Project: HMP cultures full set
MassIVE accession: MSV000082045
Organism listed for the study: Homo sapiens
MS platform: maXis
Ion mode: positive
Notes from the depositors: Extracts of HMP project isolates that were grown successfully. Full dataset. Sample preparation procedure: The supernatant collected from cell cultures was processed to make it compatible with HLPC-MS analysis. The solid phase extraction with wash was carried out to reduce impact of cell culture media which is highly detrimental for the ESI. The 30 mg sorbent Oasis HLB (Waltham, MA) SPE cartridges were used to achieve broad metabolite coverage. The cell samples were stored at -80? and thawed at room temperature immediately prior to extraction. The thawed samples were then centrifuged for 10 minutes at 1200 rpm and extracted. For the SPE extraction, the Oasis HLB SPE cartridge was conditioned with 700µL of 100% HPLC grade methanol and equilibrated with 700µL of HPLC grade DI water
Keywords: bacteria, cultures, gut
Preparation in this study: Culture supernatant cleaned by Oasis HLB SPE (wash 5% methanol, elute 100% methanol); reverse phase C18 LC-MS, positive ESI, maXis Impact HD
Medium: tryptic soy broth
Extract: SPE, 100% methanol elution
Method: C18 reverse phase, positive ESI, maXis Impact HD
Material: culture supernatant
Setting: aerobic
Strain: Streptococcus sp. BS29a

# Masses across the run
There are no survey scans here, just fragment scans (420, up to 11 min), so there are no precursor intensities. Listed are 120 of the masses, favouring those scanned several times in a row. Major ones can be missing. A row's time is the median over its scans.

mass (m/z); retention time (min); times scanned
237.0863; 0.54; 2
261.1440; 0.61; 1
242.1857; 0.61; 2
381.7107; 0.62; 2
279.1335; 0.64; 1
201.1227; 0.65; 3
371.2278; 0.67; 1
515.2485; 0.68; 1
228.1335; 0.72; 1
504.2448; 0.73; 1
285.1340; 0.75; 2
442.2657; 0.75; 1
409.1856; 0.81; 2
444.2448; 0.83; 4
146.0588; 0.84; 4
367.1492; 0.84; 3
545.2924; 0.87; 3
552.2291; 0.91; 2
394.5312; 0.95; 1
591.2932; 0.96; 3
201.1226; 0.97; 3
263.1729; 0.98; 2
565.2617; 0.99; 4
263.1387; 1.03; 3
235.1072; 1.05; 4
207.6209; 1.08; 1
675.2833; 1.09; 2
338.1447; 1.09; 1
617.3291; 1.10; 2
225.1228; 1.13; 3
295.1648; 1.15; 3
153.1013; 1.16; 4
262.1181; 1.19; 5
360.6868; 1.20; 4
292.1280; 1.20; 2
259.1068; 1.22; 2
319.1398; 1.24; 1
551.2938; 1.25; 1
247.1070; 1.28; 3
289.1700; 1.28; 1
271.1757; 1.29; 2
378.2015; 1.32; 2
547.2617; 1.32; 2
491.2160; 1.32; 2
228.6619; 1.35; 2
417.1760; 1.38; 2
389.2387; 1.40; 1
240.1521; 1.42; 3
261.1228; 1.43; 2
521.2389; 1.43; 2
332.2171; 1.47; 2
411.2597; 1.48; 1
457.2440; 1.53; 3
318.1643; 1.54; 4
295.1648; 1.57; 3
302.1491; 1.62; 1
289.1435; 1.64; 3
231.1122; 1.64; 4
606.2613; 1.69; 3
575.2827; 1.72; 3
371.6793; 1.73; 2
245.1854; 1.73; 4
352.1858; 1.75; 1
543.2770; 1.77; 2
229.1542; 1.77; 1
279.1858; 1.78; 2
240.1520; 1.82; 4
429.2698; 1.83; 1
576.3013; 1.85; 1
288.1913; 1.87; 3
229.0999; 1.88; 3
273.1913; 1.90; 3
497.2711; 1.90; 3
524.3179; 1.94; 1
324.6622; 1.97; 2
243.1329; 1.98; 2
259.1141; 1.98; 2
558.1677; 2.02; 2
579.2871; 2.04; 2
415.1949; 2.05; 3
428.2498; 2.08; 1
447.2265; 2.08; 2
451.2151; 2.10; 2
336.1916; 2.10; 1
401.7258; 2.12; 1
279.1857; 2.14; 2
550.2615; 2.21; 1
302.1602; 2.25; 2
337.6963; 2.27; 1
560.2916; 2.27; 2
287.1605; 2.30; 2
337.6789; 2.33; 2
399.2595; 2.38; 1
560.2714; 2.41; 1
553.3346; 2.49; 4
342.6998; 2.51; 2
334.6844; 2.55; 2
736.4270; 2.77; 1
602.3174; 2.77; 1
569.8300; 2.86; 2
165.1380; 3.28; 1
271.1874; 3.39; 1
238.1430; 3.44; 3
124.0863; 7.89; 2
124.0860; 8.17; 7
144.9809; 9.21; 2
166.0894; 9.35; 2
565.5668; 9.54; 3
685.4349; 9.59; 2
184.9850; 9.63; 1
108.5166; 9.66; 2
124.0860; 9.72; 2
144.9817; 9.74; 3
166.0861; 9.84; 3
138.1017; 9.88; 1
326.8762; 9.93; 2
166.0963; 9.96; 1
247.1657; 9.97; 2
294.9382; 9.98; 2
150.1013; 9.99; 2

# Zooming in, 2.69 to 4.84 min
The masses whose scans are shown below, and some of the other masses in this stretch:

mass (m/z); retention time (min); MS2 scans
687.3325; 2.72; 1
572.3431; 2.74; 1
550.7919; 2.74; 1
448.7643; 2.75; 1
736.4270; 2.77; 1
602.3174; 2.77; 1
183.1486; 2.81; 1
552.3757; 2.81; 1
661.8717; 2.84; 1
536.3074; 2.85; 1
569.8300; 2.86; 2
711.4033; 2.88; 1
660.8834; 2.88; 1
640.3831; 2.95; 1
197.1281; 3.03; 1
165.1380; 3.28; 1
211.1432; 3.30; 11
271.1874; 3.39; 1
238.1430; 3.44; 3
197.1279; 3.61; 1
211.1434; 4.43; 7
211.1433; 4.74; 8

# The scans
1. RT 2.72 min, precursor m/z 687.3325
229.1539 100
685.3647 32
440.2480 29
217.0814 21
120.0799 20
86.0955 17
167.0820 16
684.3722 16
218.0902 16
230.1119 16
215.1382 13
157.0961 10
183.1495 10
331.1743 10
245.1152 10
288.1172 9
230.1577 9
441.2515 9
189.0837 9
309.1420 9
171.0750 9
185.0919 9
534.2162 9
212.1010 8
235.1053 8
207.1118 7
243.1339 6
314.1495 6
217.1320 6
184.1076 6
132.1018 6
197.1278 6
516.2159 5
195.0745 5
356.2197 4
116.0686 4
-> Low-mass fragments fit 86.0955 C5H12N+. No formula scored well. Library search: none.

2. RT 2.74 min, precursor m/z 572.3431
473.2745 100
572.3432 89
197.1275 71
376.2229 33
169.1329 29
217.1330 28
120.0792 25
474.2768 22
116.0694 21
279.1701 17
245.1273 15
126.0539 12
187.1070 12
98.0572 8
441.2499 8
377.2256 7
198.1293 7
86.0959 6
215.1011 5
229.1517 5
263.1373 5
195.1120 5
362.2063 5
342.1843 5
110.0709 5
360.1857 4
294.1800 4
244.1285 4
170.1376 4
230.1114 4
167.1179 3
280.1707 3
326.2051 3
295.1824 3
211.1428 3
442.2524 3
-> Tentatively CC(C)CC(NC(=O)C(Cc1ccccc1)NC(=O)C1CCCN1C(=O)C1CCCN1C(=O)C(N)C(C)C)C(=O)O or a related isomer (C30H45N5O6, [M+H]+). Estimated probability 0.54.
Fragment ions: 86.0959 C5H12N+; 110.0709 C5H8N3+; 116.0694 C5H10NO2+; 126.0539 C6H8NO2+; 169.1329 C9H17N2O+; 187.1070 C8H15N2O3+; 195.1120 C10H15N2O2+; 197.1275 C10H17N2O2+; 215.1011 C9H15N2O4+; 217.1330 C13H17N2O+; 245.1273 C14H17N2O2+; 263.1373 C14H19N2O3+; 279.1701 C15H23N2O3+; 294.1800 C15H24N3O3+; 360.1857 C14H26N5O6+; 362.2063 C19H28N3O4+; 376.2229 C20H30N3O4+; 473.2745 C25H37N4O5+ (loss of C5H9NO); 572.3432 C30H46N5O6+ (precursor)

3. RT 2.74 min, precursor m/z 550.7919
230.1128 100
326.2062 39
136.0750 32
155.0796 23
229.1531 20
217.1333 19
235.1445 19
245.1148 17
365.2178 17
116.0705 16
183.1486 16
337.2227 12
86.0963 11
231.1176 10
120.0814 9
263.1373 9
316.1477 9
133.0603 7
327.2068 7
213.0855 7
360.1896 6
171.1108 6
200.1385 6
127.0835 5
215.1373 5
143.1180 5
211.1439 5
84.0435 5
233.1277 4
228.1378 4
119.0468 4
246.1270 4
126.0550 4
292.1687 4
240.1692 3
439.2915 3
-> Low-mass fragments fit 116.0705 C5H10NO2+, 86.0963 C5H12N+. No formula scored well. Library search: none.

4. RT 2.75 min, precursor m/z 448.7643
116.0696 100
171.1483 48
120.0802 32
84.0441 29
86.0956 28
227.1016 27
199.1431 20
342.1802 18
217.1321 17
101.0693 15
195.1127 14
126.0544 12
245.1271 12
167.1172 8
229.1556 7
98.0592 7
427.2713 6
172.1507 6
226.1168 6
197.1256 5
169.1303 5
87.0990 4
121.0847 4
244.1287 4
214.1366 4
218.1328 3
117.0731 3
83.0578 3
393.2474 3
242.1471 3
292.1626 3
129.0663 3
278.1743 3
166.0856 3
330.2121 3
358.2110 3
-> Low-mass fragments fit 116.0696 C5H10NO2+, 86.0956 C5H12N+, 84.0441 C4H6NO+. No formula scored well. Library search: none.

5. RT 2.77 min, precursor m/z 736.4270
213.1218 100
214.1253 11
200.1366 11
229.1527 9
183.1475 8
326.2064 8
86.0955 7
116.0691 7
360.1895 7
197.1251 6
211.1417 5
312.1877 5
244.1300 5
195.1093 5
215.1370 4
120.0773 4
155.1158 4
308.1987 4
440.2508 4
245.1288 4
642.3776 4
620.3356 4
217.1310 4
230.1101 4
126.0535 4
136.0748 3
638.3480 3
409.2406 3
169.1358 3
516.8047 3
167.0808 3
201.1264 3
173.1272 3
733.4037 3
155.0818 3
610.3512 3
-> Low-mass fragments fit 116.0691 C5H10NO2+, 86.0955 C5H12N+. No formula scored well. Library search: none.

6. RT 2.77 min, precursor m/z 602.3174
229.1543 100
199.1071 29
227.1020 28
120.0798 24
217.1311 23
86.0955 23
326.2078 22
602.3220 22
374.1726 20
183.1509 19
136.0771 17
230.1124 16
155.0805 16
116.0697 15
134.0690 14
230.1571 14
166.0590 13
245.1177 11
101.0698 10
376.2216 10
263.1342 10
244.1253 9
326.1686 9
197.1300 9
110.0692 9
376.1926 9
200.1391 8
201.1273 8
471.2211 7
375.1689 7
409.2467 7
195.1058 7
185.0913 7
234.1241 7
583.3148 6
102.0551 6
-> C30H44N5O8+; most likely C30H43N5O8 as [M+H]+. No structure assigned. This scan alone may not settle the call. Estimated probability 0.90.
Fragment ions: 86.0955 C5H12N+; 101.0698 C4H9N2O+; 102.0551 C4H8NO2+; 116.0697 C5H10NO2+; 155.0805 C7H11N2O2+; 185.0913 C8H13N2O3+; 199.1071 C9H15N2O3+; 200.1391 C9H18N3O2+; 201.1273 C14H17O+; 227.1020 C10H15N2O4+; 229.1543 C11H21N2O3+; 230.1124 C9H16N3O4+; 234.1241 C12H16N3O2+; 244.1253 C5H18N5O6+; 245.1177 C15H17O3+; 263.1342 C9H19N4O5+; 374.1726 C19H24N3O5+; 376.2216 C20H30N3O4+; 409.2467 C25H33N2O3+; 471.2211 C24H31N4O6+; 602.3220 C30H44N5O8+ (precursor)
Candidates for C30H43N5O8 [M+H]+, with the chance of each: CCC(C)C(NC(=O)C1CCCN1C(=O)C(Cc1ccccc1)NC(=O)C1CCCN1C(=O)C(N)CCC(=O)O)C(=O)O (in silico), p=0.07; CC(C)CC(NC(=O)C1CCCN1C(=O)C(Cc1ccccc1)NC(=O)C1CCCN1C(=O)C(N)CCC(=O)O)C(=O)O (in silico), p=0.03; not listed, p=0.90

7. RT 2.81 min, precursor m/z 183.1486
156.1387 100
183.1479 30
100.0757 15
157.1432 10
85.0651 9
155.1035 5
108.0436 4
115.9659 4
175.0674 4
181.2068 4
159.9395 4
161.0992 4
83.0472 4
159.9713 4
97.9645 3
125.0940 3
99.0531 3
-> C10H19N2O+; most likely C10H18N2O as [M+H]+. No structure assigned. This scan alone may not settle the call. Estimated probability 0.92.
Fragment ions: 85.0651 C5H9O+ (loss of C5H10N2); 100.0757 C5H10NO+ (loss of C5H9N); 156.1387 C9H18NO+ (loss of HCN); 183.1479 C10H19N2O+ (precursor)

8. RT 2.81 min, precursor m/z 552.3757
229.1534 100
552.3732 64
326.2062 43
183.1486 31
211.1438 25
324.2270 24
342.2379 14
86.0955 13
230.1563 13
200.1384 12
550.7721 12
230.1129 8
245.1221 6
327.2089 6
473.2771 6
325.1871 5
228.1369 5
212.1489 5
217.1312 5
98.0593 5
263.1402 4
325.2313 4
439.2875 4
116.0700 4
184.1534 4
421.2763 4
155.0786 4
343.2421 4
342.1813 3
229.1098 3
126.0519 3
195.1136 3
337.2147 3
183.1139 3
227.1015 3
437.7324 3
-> C28H50N5O6+; most likely C28H49N5O6 as [M+H]+. No structure assigned. Estimated probability 0.90.
Fragment ions: 86.0955 C5H12N+; 98.0593 C5H8NO+; 116.0700 C5H10NO2+; 183.1486 C10H19N2O+; 200.1384 C9H18N3O2+; 211.1438 C11H19N2O2+; 228.1369 C15H18NO+; 229.1534 C11H21N2O3+; 230.1129 C9H16N3O4+; 245.1221 C9H17N4O4+; 324.2270 C17H30N3O3+; 325.1871 C15H25N4O4+; 326.2062 C16H28N3O4+; 342.2379 C17H32N3O4+; 439.2875 C22H39N4O5+; 552.3732 C28H50N5O6+ (precursor)
Candidates for C28H49N5O6 [M+H]+, with the chance of each: CCC(C)C(N)C(=O)N1CCCC1C(=O)NC(C(=O)N1CCCC1C(=O)NC(C(=O)O)C(C)CC)C(C)CC (in silico), p=0.16; CC(C)CC(N)C(=O)N1CCCC1C(=O)NC(CC(C)C)C(=O)N1CCCC1C(=O)NC(CC(C)C)C(=O)O, p=0.07; not listed, p=0.77

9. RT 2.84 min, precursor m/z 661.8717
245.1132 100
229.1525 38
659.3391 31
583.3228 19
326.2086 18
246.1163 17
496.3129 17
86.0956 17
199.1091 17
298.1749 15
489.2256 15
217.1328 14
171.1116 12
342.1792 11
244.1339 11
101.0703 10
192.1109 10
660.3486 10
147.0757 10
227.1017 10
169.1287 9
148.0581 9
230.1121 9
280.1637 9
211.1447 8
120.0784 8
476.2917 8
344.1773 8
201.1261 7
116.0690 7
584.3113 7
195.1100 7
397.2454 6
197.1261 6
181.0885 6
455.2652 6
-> Low-mass fragments fit 116.0690 C5H10NO2+, 101.0703 C4H9N2O+, 86.0956 C5H12N+. No formula scored well. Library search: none.

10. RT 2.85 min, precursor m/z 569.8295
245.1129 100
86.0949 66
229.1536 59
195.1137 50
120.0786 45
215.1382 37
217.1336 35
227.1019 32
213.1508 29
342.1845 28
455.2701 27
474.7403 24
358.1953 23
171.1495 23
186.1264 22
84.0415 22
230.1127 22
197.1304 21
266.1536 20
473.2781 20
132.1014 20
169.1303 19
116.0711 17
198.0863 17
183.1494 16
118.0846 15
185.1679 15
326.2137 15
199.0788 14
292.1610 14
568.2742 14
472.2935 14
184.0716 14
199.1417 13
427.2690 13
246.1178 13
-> Low-mass fragments fit 171.1495 C9H19N2O+, 116.0711 C5H10NO2+. No formula scored well. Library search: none.

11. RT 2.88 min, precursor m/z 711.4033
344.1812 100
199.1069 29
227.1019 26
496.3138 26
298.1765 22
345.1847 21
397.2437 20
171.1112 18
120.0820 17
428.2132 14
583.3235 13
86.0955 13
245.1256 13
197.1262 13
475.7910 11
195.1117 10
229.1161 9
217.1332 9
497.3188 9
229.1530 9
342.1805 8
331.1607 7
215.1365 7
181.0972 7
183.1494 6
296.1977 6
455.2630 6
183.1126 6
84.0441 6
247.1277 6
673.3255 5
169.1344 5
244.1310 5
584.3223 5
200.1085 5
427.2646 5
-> Low-mass fragments fit 169.1344 C9H17N2O+, 86.0955 C5H12N+, 84.0441 C4H6NO+. No formula scored well. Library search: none.

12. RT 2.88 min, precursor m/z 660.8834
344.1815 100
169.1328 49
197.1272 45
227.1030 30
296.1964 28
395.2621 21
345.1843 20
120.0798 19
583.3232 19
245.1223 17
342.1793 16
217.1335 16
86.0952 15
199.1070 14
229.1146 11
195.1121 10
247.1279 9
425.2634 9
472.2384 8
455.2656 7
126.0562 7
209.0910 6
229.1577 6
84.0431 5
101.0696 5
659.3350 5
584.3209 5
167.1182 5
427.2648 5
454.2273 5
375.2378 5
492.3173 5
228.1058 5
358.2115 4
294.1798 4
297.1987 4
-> Low-mass fragments fit 167.1182 C9H15N2O+, 101.0696 C4H9N2O+, 86.0952 C5H12N+. No formula scored well. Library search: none.

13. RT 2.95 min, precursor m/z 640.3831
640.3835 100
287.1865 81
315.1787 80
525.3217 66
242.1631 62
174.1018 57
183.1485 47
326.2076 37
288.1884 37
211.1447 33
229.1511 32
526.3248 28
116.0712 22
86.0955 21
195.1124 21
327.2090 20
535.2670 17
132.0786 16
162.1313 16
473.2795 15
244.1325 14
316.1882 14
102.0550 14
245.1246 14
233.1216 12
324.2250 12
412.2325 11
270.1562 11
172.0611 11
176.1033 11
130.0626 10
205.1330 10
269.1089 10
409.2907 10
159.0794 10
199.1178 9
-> Low-mass fragments fit 116.0712 C5H10NO2+, 102.0550 C4H8NO2+, 86.0955 C5H12N+. No formula scored well. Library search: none.

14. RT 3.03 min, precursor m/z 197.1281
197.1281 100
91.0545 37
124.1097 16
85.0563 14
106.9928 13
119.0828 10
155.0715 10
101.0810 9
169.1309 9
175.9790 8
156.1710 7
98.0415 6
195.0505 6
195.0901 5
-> Ion formula probably C10H17N2O2+.

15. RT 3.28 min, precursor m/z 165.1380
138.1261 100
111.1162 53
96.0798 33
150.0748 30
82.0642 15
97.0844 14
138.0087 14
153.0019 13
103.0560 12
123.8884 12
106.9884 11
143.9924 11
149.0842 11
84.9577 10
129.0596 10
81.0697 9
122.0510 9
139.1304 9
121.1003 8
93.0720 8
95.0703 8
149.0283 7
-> Ion formula probably C10H17N2+. Some main peaks are unassigned, so the spectrum may be mixed.

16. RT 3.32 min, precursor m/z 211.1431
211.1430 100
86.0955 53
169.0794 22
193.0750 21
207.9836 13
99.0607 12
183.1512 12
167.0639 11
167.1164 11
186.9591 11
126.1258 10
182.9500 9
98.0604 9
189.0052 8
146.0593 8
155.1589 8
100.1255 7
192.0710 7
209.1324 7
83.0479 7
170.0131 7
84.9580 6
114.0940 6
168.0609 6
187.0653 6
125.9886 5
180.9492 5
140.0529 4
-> Ion formula probably C11H19N2O2+.

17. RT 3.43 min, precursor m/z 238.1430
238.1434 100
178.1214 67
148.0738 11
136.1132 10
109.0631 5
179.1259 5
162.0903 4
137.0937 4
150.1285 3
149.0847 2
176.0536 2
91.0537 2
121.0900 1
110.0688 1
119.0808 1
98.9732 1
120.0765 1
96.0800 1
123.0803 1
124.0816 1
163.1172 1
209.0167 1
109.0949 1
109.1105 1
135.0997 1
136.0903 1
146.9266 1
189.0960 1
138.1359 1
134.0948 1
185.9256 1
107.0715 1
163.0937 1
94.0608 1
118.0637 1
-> C13H20NO3+; most likely C13H19NO3 as [M+H]+. No structure assigned. This scan alone may not settle the call. Estimated probability 0.83.
Fragment ions: 150.1285 C10H16N+ (loss of C3H4O3); 162.0903 C10H12NO+ (loss of C3H8O2); 178.1214 C11H16NO+ (loss of C2H4O2); 238.1434 C13H20NO3+ (precursor)

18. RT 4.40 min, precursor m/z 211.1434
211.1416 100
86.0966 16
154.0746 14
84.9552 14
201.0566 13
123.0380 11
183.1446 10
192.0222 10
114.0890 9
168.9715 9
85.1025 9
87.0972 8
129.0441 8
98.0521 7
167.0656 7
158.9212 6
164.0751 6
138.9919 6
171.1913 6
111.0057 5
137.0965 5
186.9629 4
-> Tentatively Cyclo(proline-leucine), CC(C)CC1NC(=O)C2CCCN2C1=O or a related isomer (C11H18N2O2, [M+H]+).

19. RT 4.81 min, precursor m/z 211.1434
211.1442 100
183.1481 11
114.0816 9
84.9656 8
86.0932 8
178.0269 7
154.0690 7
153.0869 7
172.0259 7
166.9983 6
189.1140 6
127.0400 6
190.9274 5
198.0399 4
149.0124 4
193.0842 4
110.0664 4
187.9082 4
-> C11H19N2O2+; most likely C11H18N2O2 as [M+H]+. No structure assigned.

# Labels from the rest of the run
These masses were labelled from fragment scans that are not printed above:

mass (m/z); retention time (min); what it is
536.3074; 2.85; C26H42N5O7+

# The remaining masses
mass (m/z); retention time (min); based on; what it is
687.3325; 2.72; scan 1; no label
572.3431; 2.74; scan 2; tentatively CC(C)CC(NC(=O)C(Cc1ccccc1)NC(=O)C1CCCN1C(=O)C1CCCN1C(=O)C(N)C(C)C)C(=O)O or an isomer, C30H45N5O6 [M+H]+
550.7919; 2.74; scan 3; no label
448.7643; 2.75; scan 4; no label
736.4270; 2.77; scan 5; no label
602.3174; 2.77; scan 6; probably C30H43N5O8 [M+H]+
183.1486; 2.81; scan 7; probably C10H18N2O [M+H]+
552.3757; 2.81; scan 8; probably C28H49N5O6 [M+H]+
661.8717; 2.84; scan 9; no label
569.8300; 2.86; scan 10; no label
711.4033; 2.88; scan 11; no label
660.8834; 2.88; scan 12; no label
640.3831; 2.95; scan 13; no label
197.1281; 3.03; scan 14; tentatively C10H17N2O2+
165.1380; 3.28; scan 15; tentatively C10H17N2+ (the spectrum may be mixed)
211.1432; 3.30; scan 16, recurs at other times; tentatively C11H19N2O2+ (perhaps background, or a peak's tail)
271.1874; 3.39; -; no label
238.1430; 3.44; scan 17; probably C13H19NO3 [M+H]+
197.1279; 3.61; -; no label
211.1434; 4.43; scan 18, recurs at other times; tentatively Cyclo(proline-leucine) or an isomer, C11H18N2O2 [M+H]+ (perhaps background, or a peak's tail)
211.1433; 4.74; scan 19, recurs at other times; probably C11H18N2O2 [M+H]+ (perhaps background, or a peak's tail)